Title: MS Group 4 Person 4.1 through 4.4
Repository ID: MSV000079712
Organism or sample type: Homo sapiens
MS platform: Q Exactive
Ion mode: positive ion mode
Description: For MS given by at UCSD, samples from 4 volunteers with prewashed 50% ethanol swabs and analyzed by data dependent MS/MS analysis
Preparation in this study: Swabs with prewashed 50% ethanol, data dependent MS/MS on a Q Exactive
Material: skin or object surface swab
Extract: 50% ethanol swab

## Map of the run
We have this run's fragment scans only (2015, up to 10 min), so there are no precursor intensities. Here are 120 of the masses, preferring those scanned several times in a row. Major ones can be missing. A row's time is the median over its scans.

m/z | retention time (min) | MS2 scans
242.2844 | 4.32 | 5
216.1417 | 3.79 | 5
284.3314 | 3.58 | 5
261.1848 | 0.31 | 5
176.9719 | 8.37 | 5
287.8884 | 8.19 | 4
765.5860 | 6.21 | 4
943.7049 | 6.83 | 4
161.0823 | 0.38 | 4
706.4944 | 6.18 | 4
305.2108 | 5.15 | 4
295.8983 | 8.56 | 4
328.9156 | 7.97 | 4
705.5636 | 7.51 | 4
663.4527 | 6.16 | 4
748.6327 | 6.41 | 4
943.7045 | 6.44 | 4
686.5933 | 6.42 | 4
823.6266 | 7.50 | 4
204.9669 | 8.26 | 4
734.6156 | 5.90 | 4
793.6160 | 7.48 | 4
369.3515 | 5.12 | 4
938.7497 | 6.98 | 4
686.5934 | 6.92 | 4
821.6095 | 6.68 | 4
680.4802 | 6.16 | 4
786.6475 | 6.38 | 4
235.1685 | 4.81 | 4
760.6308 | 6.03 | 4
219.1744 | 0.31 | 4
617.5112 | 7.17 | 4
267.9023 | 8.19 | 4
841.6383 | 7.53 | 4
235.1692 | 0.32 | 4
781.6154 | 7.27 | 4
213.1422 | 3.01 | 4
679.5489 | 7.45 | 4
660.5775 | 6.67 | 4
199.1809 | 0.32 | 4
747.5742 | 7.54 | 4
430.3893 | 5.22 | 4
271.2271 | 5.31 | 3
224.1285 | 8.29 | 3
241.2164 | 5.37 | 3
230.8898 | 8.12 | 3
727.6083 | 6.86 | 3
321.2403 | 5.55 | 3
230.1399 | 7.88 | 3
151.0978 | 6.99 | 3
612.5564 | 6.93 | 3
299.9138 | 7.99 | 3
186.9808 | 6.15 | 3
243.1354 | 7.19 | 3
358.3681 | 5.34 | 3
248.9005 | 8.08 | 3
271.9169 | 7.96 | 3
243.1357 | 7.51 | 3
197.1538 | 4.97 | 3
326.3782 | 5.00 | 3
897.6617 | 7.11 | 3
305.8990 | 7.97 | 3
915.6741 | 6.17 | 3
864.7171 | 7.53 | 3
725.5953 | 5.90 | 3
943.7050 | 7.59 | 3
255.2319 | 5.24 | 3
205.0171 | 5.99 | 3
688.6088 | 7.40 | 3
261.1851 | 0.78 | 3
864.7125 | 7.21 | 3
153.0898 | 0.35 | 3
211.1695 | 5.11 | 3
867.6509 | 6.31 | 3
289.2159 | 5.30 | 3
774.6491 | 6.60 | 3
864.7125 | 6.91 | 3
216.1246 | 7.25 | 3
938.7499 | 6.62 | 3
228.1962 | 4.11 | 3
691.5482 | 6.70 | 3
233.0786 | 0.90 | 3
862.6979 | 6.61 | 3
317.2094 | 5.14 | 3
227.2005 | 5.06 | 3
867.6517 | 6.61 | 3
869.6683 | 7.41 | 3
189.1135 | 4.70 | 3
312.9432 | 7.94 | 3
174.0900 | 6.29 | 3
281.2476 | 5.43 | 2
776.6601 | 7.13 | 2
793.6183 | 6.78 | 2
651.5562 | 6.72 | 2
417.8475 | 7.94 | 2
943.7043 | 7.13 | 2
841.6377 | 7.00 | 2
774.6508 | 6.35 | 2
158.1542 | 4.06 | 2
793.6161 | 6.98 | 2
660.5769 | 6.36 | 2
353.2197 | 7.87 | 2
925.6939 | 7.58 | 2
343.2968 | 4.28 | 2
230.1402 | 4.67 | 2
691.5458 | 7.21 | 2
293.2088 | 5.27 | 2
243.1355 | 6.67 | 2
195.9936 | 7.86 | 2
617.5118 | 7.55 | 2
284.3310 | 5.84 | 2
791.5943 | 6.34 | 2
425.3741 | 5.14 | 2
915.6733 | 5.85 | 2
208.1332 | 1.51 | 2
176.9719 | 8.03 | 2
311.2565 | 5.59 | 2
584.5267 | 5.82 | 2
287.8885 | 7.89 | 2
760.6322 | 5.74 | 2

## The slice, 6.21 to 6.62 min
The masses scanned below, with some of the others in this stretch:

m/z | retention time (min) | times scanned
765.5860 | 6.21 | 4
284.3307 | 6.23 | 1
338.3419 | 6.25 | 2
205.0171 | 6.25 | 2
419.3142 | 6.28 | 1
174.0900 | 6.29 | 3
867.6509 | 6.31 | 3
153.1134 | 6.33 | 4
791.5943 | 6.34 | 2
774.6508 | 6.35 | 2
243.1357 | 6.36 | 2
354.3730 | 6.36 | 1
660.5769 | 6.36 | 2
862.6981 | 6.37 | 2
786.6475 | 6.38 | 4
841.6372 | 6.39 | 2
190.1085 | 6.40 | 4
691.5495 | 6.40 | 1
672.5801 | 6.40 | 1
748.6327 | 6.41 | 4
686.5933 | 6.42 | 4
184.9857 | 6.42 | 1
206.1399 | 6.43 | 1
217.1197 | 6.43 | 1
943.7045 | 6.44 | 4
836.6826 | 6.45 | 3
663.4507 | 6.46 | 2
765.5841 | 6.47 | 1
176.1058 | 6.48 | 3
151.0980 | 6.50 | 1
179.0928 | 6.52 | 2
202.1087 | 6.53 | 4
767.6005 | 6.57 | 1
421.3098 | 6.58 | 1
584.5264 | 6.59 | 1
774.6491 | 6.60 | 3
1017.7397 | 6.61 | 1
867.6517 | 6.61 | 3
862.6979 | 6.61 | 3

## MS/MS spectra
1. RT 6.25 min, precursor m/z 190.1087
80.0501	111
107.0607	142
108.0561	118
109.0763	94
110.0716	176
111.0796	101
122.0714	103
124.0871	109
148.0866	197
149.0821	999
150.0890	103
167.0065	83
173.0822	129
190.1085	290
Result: Ion formula C9H12N5+; adduct and structure open. Estimated probability 0.97.
Annotated peaks: 80.0501 C5H6N+; 107.0607 C6H7N2+; 108.0561 C5H6N3+; 109.0763 C6H9N2+; 110.0716 C5H8N3+; 122.0714 C6H8N3+; 124.0871 C6H10N3+; 148.0866 C8H10N3+; 149.0821 C7H9N4+; 173.0822 C9H9N4+; 190.1085 precursor

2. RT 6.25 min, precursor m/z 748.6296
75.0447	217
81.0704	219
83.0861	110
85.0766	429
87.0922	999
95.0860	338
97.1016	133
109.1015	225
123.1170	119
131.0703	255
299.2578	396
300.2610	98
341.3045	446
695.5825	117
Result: Low-mass fragments fit 123.1170 C9H15+, 109.1015 C8H13+, 97.1016 C7H13+, 95.0860 C7H11+, 87.0922 C4H11N2+, 85.0766 C4H9N2+, 83.0861 C6H11+, 81.0704 C6H9+, 75.0447 C3H7O2+. No formula scored well. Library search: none.

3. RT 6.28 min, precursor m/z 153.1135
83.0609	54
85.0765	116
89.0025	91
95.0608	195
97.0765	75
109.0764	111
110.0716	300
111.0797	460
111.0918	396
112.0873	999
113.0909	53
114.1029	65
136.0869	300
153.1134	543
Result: Ion formula C7H13N4+; adduct and structure open. Estimated probability 1.00.
Annotated peaks: 83.0609 C4H7N2+; 85.0765 C4H9N2+; 95.0608 C5H7N2+; 97.0765 C5H9N2+; 109.0764 C6H9N2+; 110.0716 C5H8N3+; 111.0918 C6H11N2+; 112.0873 C5H10N3+; 114.1029 C5H12N3+; 136.0869 C7H10N3+; 153.1134 precursor

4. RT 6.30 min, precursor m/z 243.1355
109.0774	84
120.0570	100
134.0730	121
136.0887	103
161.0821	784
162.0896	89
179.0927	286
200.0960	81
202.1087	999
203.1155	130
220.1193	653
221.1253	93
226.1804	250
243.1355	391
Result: Ion formula C12H15N6+; adduct and structure open. Another ion of the same compound would help confirm this. Estimated probability 0.97.
Annotated peaks: 109.0774 C6H9N2+; 120.0570 C6H6N3+; 161.0821 C8H9N4+; 202.1087 C10H12N5+; 243.1355 precursor

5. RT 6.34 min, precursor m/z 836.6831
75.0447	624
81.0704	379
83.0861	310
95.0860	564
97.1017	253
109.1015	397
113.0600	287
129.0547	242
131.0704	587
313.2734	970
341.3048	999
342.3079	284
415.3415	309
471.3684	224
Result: Low-mass fragments fit 131.0704 C6H11O3+, 113.0600 C6H9O2+, 109.1015 C8H13+, 97.1017 C7H13+, 95.0860 C7H11+, 83.0861 C6H11+, 81.0704 C6H9+, 75.0447 C3H7O2+. No formula scored well. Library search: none.

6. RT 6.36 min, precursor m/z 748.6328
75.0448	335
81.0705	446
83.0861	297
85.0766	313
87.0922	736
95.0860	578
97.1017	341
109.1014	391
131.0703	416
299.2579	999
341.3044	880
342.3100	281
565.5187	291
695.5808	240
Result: Low-mass fragments fit 109.1014 C8H13+, 97.1017 C7H13+, 95.0860 C7H11+, 87.0922 C4H11N2+, 85.0766 C4H9N2+, 83.0861 C6H11+, 81.0705 C6H9+, 75.0448 C3H7O2+. Tentative formulas, best first: C41H87N3O6P+ 0.16. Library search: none.

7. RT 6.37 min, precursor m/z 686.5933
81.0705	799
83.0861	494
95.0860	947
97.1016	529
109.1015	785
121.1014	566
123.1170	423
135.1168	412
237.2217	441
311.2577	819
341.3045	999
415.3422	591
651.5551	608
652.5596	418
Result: Ion formula C40H80NO7+; adduct and structure open. Estimated probability 0.99.
Annotated peaks: 81.0705 C6H9+; 83.0861 C6H11+; 95.0860 C7H11+; 97.1016 C7H13+; 109.1015 C8H13+; 121.1014 C9H13+; 123.1170 C9H15+; 135.1168 C10H15+; 237.2217 C16H29O+; 415.3422 C24H47O5+

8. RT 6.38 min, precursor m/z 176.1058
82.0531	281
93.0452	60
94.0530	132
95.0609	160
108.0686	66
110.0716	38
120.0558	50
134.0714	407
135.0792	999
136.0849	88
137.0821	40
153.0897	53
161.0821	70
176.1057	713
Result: Low-mass fragments fit 134.0714 C7H8N3+, 120.0558 C6H6N3+. No formula scored well. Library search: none.

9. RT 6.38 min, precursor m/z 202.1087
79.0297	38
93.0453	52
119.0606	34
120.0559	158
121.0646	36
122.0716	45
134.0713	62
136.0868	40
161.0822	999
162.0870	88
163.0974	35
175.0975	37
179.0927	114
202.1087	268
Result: Ion formula C10H12N5+; adduct and structure open. Estimated probability 0.99.
Annotated peaks: 93.0453 C5H5N2+; 120.0559 C6H6N3+; 122.0716 C6H8N3+; 134.0713 C7H8N3+; 161.0822 C8H9N4+; 202.1087 precursor

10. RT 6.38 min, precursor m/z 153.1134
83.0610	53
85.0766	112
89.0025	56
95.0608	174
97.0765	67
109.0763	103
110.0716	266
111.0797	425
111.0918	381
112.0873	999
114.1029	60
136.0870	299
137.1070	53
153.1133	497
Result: Ion formula C7H13N4+; adduct and structure open. Estimated probability 1.00.
Annotated peaks: 83.0610 C4H7N2+; 85.0766 C4H9N2+; 95.0608 C5H7N2+; 97.0765 C5H9N2+; 109.0763 C6H9N2+; 110.0716 C5H8N3+; 111.0918 C6H11N2+; 112.0873 C5H10N3+; 114.1029 C5H12N3+; 136.0870 C7H10N3+; 153.1133 precursor

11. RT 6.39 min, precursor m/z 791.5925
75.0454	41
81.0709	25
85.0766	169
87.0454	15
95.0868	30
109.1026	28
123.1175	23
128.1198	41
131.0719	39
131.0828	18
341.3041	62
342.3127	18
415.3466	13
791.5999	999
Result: Low-mass fragments fit 123.1175 C9H15+, 85.0766 C4H9N2+. No formula scored well. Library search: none.

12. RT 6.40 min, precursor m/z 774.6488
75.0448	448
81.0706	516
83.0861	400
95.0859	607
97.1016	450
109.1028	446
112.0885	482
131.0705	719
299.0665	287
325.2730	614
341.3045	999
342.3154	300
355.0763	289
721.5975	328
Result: Low-mass fragments fit 131.0705 C6H11O3+, 97.1016 C7H13+, 95.0859 C7H11+, 83.0861 C6H11+, 81.0706 C6H9+, 75.0448 C3H7O2+. No formula scored well. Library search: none.

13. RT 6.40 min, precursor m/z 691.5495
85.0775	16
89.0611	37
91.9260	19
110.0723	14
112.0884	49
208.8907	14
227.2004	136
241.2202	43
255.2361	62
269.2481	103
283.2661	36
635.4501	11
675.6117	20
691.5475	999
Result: Ion formula C40H76NaO7+; adduct and structure open. Another ion of the same compound would help confirm this.

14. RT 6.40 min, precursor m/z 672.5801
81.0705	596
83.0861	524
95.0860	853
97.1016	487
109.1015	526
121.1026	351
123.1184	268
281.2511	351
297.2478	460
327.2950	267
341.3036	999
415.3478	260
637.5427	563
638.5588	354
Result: Low-mass fragments fit 109.1015 C8H13+, 97.1016 C7H13+, 95.0860 C7H11+, 83.0861 C6H11+, 81.0705 C6H9+. No formula scored well. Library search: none.

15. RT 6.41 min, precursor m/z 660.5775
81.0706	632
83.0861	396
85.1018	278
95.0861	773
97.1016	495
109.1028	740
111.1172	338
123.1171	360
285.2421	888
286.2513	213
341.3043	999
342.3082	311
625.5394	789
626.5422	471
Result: Low-mass fragments fit 123.1171 C9H15+, 111.1172 C8H15+, 97.1016 C7H13+, 95.0861 C7H11+, 85.1018 C6H13+, 83.0861 C6H11+, 81.0706 C6H9+. No formula scored well. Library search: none.

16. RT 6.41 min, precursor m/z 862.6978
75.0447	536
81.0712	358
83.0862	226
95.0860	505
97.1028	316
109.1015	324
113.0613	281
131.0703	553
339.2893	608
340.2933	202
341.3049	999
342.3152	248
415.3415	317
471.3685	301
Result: Low-mass fragments fit 109.1015 C8H13+, 95.0860 C7H11+, 83.0862 C6H11+, 75.0447 C3H7O2+. No formula scored well. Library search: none.

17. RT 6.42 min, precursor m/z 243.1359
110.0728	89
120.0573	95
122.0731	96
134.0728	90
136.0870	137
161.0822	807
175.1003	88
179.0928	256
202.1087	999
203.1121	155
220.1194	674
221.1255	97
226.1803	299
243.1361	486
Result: Ion formula C12H15N6+; adduct and structure open. Another ion of the same compound would help confirm this. Estimated probability 0.95.
Annotated peaks: 134.0728 C7H8N3+; 136.0870 C7H10N3+; 161.0822 C8H9N4+; 202.1087 C10H12N5+; 243.1361 precursor

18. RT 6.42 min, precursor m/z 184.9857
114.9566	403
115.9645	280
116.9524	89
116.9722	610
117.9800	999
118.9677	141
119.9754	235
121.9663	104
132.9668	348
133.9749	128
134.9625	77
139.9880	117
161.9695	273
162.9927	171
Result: Likely inorganic or metal-containing ion. Estimated probability 0.80.

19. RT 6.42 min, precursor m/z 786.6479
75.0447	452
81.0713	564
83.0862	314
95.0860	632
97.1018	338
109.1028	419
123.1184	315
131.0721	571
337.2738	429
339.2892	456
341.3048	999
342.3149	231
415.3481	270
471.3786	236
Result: Low-mass fragments fit 97.1018 C7H13+, 95.0860 C7H11+, 83.0862 C6H11+, 75.0447 C3H7O2+. No formula scored well. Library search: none.

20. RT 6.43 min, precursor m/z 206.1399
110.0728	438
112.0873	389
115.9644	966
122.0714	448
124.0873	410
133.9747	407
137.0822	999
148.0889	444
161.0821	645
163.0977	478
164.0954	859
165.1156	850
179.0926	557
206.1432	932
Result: Neutral losses: C2H7N to 161.0821. Low-mass fragments fit 124.0873 C6H10N3+, 122.0714 C6H8N3+, 112.0873 C5H10N3+. No formula scored well. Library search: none.

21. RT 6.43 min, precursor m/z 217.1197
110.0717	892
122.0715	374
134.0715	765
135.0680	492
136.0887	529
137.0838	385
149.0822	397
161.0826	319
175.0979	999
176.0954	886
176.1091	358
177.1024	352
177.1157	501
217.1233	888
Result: Low-mass fragments fit 161.0826 C8H9N4+, 134.0715 C7H8N3+, 122.0715 C6H8N3+, 110.0717 C5H8N3+. No formula scored well. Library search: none.

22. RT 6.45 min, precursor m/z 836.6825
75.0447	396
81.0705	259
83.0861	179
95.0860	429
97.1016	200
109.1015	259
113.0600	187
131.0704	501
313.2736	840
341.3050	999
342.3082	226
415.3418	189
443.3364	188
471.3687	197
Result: Low-mass fragments fit 113.0600 C6H9O2+, 109.1015 C8H13+, 97.1016 C7H13+, 95.0860 C7H11+, 83.0861 C6H11+, 81.0705 C6H9+, 75.0447 C3H7O2+. No formula scored well. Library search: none.

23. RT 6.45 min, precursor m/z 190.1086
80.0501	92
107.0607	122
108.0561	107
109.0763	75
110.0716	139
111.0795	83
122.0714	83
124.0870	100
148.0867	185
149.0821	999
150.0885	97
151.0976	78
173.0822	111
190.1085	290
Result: Ion formula C9H12N5+; adduct and structure open. Estimated probability 0.97.
Annotated peaks: 80.0501 C5H6N+; 107.0607 C6H7N2+; 108.0561 C5H6N3+; 109.0763 C6H9N2+; 110.0716 C5H8N3+; 122.0714 C6H8N3+; 124.0870 C6H10N3+; 148.0867 C8H10N3+; 149.0821 C7H9N4+; 151.0976 C7H11N4+; 173.0822 C9H9N4+; 190.1085 precursor

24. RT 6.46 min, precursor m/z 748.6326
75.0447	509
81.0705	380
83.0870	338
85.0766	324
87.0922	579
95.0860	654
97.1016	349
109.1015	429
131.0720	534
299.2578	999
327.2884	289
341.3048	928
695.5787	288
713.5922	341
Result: Low-mass fragments fit 109.1015 C8H13+, 97.1016 C7H13+, 95.0860 C7H11+, 87.0922 C4H11N2+, 85.0766 C4H9N2+, 81.0705 C6H9+, 75.0447 C3H7O2+. Tentative formulas, best first: C41H87N3O6P+ 0.29. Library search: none.

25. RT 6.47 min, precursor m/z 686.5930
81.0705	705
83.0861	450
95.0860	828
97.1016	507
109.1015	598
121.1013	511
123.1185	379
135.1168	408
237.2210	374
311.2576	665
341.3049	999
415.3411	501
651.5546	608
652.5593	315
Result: Ion formula C40H80NO7+; adduct and structure open. Estimated probability 0.99. Likely class: Glycerolipids.
Annotated peaks: 81.0705 C6H9+; 83.0861 C6H11+; 95.0860 C7H11+; 97.1016 C7H13+; 109.1015 C8H13+; 121.1013 C9H13+; 135.1168 C10H15+

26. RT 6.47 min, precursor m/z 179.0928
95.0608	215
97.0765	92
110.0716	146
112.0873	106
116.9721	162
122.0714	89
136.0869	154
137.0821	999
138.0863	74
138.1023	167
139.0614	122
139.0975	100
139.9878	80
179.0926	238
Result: Ion C8H11N4O+, likely [M+H]+ of C8H10N4O; structure open. Estimated probability 0.84.
Annotated peaks: 95.0608 C5H7N2+; 97.0765 C5H9N2+; 110.0716 C5H8N3+; 112.0873 C5H10N3+; 122.0714 C6H8N3+; 136.0869 C7H10N3+; 137.0821 C6H9N4+; 139.0614 C5H7N4O+; 179.0926 precursor

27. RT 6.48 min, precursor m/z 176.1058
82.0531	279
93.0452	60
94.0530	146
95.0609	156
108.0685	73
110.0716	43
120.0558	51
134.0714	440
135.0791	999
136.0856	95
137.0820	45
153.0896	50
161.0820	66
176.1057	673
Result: Low-mass fragments fit 134.0714 C7H8N3+, 120.0558 C6H6N3+. No formula scored well. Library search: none.

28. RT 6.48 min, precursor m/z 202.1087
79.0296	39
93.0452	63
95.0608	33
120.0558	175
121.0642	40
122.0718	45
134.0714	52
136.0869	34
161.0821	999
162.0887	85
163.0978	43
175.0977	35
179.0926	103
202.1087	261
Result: Ion formula C10H12N5+; adduct and structure open. Estimated probability 0.99.
Annotated peaks: 93.0452 C5H5N2+; 120.0558 C6H6N3+; 122.0718 C6H8N3+; 134.0714 C7H8N3+; 161.0821 C8H9N4+; 163.0978 C8H11N4+; 202.1087 precursor

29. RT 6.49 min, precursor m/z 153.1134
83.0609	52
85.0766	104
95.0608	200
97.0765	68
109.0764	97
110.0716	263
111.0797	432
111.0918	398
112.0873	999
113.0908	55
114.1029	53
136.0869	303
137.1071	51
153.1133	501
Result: Ion formula C7H13N4+; adduct and structure open. Estimated probability 1.00.
Annotated peaks: 83.0609 C4H7N2+; 85.0766 C4H9N2+; 95.0608 C5H7N2+; 97.0765 C5H9N2+; 109.0764 C6H9N2+; 110.0716 C5H8N3+; 111.0918 C6H11N2+; 112.0873 C5H10N3+; 114.1029 C5H12N3+; 136.0869 C7H10N3+; 153.1133 precursor

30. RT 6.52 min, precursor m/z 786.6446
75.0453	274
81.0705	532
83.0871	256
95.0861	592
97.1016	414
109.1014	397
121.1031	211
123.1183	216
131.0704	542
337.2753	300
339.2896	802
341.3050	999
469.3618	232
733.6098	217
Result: Low-mass fragments fit 131.0704 C6H11O3+, 109.1014 C8H13+, 97.1016 C7H13+, 95.0861 C7H11+, 81.0705 C6H9+. No formula scored well. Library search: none.

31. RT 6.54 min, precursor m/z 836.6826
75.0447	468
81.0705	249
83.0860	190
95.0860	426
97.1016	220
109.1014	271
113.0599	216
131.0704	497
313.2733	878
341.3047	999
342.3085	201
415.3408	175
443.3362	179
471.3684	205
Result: Low-mass fragments fit 113.0599 C6H9O2+, 109.1014 C8H13+, 97.1016 C7H13+, 95.0860 C7H11+, 83.0860 C6H11+, 81.0705 C6H9+, 75.0447 C3H7O2+. No formula scored well. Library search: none.

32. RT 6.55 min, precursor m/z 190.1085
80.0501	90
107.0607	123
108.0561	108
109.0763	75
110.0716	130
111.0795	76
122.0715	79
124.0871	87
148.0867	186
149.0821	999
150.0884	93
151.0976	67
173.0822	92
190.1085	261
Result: Ion formula C9H12N5+; adduct and structure open. Estimated probability 0.97.
Annotated peaks: 80.0501 C5H6N+; 107.0607 C6H7N2+; 108.0561 C5H6N3+; 109.0763 C6H9N2+; 110.0716 C5H8N3+; 122.0715 C6H8N3+; 124.0871 C6H10N3+; 148.0867 C8H10N3+; 149.0821 C7H9N4+; 151.0976 C7H11N4+; 173.0822 C9H9N4+; 190.1085 precursor

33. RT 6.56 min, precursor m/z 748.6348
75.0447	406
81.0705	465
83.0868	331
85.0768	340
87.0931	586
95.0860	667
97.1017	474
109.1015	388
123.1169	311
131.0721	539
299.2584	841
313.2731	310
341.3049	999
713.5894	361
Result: Low-mass fragments fit 123.1169 C9H15+, 109.1015 C8H13+, 97.1017 C7H13+, 95.0860 C7H11+, 85.0768 C4H9N2+, 81.0705 C6H9+, 75.0447 C3H7O2+. No formula scored well. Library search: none.

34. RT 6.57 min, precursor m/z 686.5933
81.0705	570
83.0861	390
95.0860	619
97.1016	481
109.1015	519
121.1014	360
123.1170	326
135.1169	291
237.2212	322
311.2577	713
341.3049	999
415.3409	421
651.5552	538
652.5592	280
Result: Ion formula C40H80NO7+; adduct and structure open. Estimated probability 0.99. Likely class: Glycerolipids.
Annotated peaks: 81.0705 C6H9+; 83.0861 C6H11+; 95.0860 C7H11+; 97.1016 C7H13+; 109.1015 C8H13+; 121.1014 C9H13+; 123.1170 C9H15+; 135.1169 C10H15+

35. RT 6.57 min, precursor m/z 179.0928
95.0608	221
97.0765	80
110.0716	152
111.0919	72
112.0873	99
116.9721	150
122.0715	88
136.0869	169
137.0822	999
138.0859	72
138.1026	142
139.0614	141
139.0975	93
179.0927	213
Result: Ion formula C8H11N4O+; adduct and structure open. Estimated probability 0.96.
Annotated peaks: 95.0608 C5H7N2+; 97.0765 C5H9N2+; 110.0716 C5H8N3+; 111.0919 C6H11N2+; 112.0873 C5H10N3+; 122.0715 C6H8N3+; 136.0869 C7H10N3+; 137.0822 C6H9N4+; 139.0614 C5H7N4O+; 179.0927 precursor

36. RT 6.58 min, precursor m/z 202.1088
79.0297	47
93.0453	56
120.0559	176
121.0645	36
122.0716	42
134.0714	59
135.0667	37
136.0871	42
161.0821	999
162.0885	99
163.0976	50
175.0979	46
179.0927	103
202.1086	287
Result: Ion formula C10H12N5+; adduct and structure open. Estimated probability 0.99.
Annotated peaks: 79.0297 C4H3N2+; 93.0453 C5H5N2+; 120.0559 C6H6N3+; 122.0716 C6H8N3+; 134.0714 C7H8N3+; 136.0871 C7H10N3+; 161.0821 C8H9N4+; 163.0976 C8H11N4+; 175.0979 C9H11N4+; 202.1086 precursor

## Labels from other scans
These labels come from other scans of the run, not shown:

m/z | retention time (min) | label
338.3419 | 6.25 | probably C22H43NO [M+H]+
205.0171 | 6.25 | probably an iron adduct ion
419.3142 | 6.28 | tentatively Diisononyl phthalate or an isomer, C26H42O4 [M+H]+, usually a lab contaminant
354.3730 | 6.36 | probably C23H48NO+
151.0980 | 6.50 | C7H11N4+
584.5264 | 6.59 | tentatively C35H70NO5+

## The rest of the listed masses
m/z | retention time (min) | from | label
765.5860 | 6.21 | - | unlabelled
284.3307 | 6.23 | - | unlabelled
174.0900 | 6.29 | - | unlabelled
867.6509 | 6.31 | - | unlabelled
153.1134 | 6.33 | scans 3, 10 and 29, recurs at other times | C7H13N4+ (perhaps background, or a peak's tail)
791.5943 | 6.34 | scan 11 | unlabelled
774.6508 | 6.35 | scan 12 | unlabelled
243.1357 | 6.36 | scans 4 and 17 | probably C12H15N6+
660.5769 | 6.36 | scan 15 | unlabelled
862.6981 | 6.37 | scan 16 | unlabelled
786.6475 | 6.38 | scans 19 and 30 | unlabelled
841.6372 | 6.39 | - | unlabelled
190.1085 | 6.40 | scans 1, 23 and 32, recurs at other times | C9H12N5+ (perhaps background, or a peak's tail)
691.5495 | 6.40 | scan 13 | probably C40H76NaO7+
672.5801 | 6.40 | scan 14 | unlabelled
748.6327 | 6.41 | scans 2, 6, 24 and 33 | unlabelled
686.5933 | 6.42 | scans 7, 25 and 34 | C40H80NO7+
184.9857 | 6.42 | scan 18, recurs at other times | probably an inorganic or metal-containing ion (perhaps background, or a peak's tail)
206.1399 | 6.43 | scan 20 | unlabelled
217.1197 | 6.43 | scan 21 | unlabelled
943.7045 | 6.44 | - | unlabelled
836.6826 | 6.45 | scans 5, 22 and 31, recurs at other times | unlabelled (perhaps background, or a peak's tail)
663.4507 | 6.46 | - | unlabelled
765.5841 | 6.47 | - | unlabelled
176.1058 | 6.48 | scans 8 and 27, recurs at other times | unlabelled (perhaps background, or a peak's tail)
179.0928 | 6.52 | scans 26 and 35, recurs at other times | probably C8H10N4O [M+H]+ (perhaps background, or a peak's tail)
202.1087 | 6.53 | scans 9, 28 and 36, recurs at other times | C10H12N5+ (perhaps background, or a peak's tail)
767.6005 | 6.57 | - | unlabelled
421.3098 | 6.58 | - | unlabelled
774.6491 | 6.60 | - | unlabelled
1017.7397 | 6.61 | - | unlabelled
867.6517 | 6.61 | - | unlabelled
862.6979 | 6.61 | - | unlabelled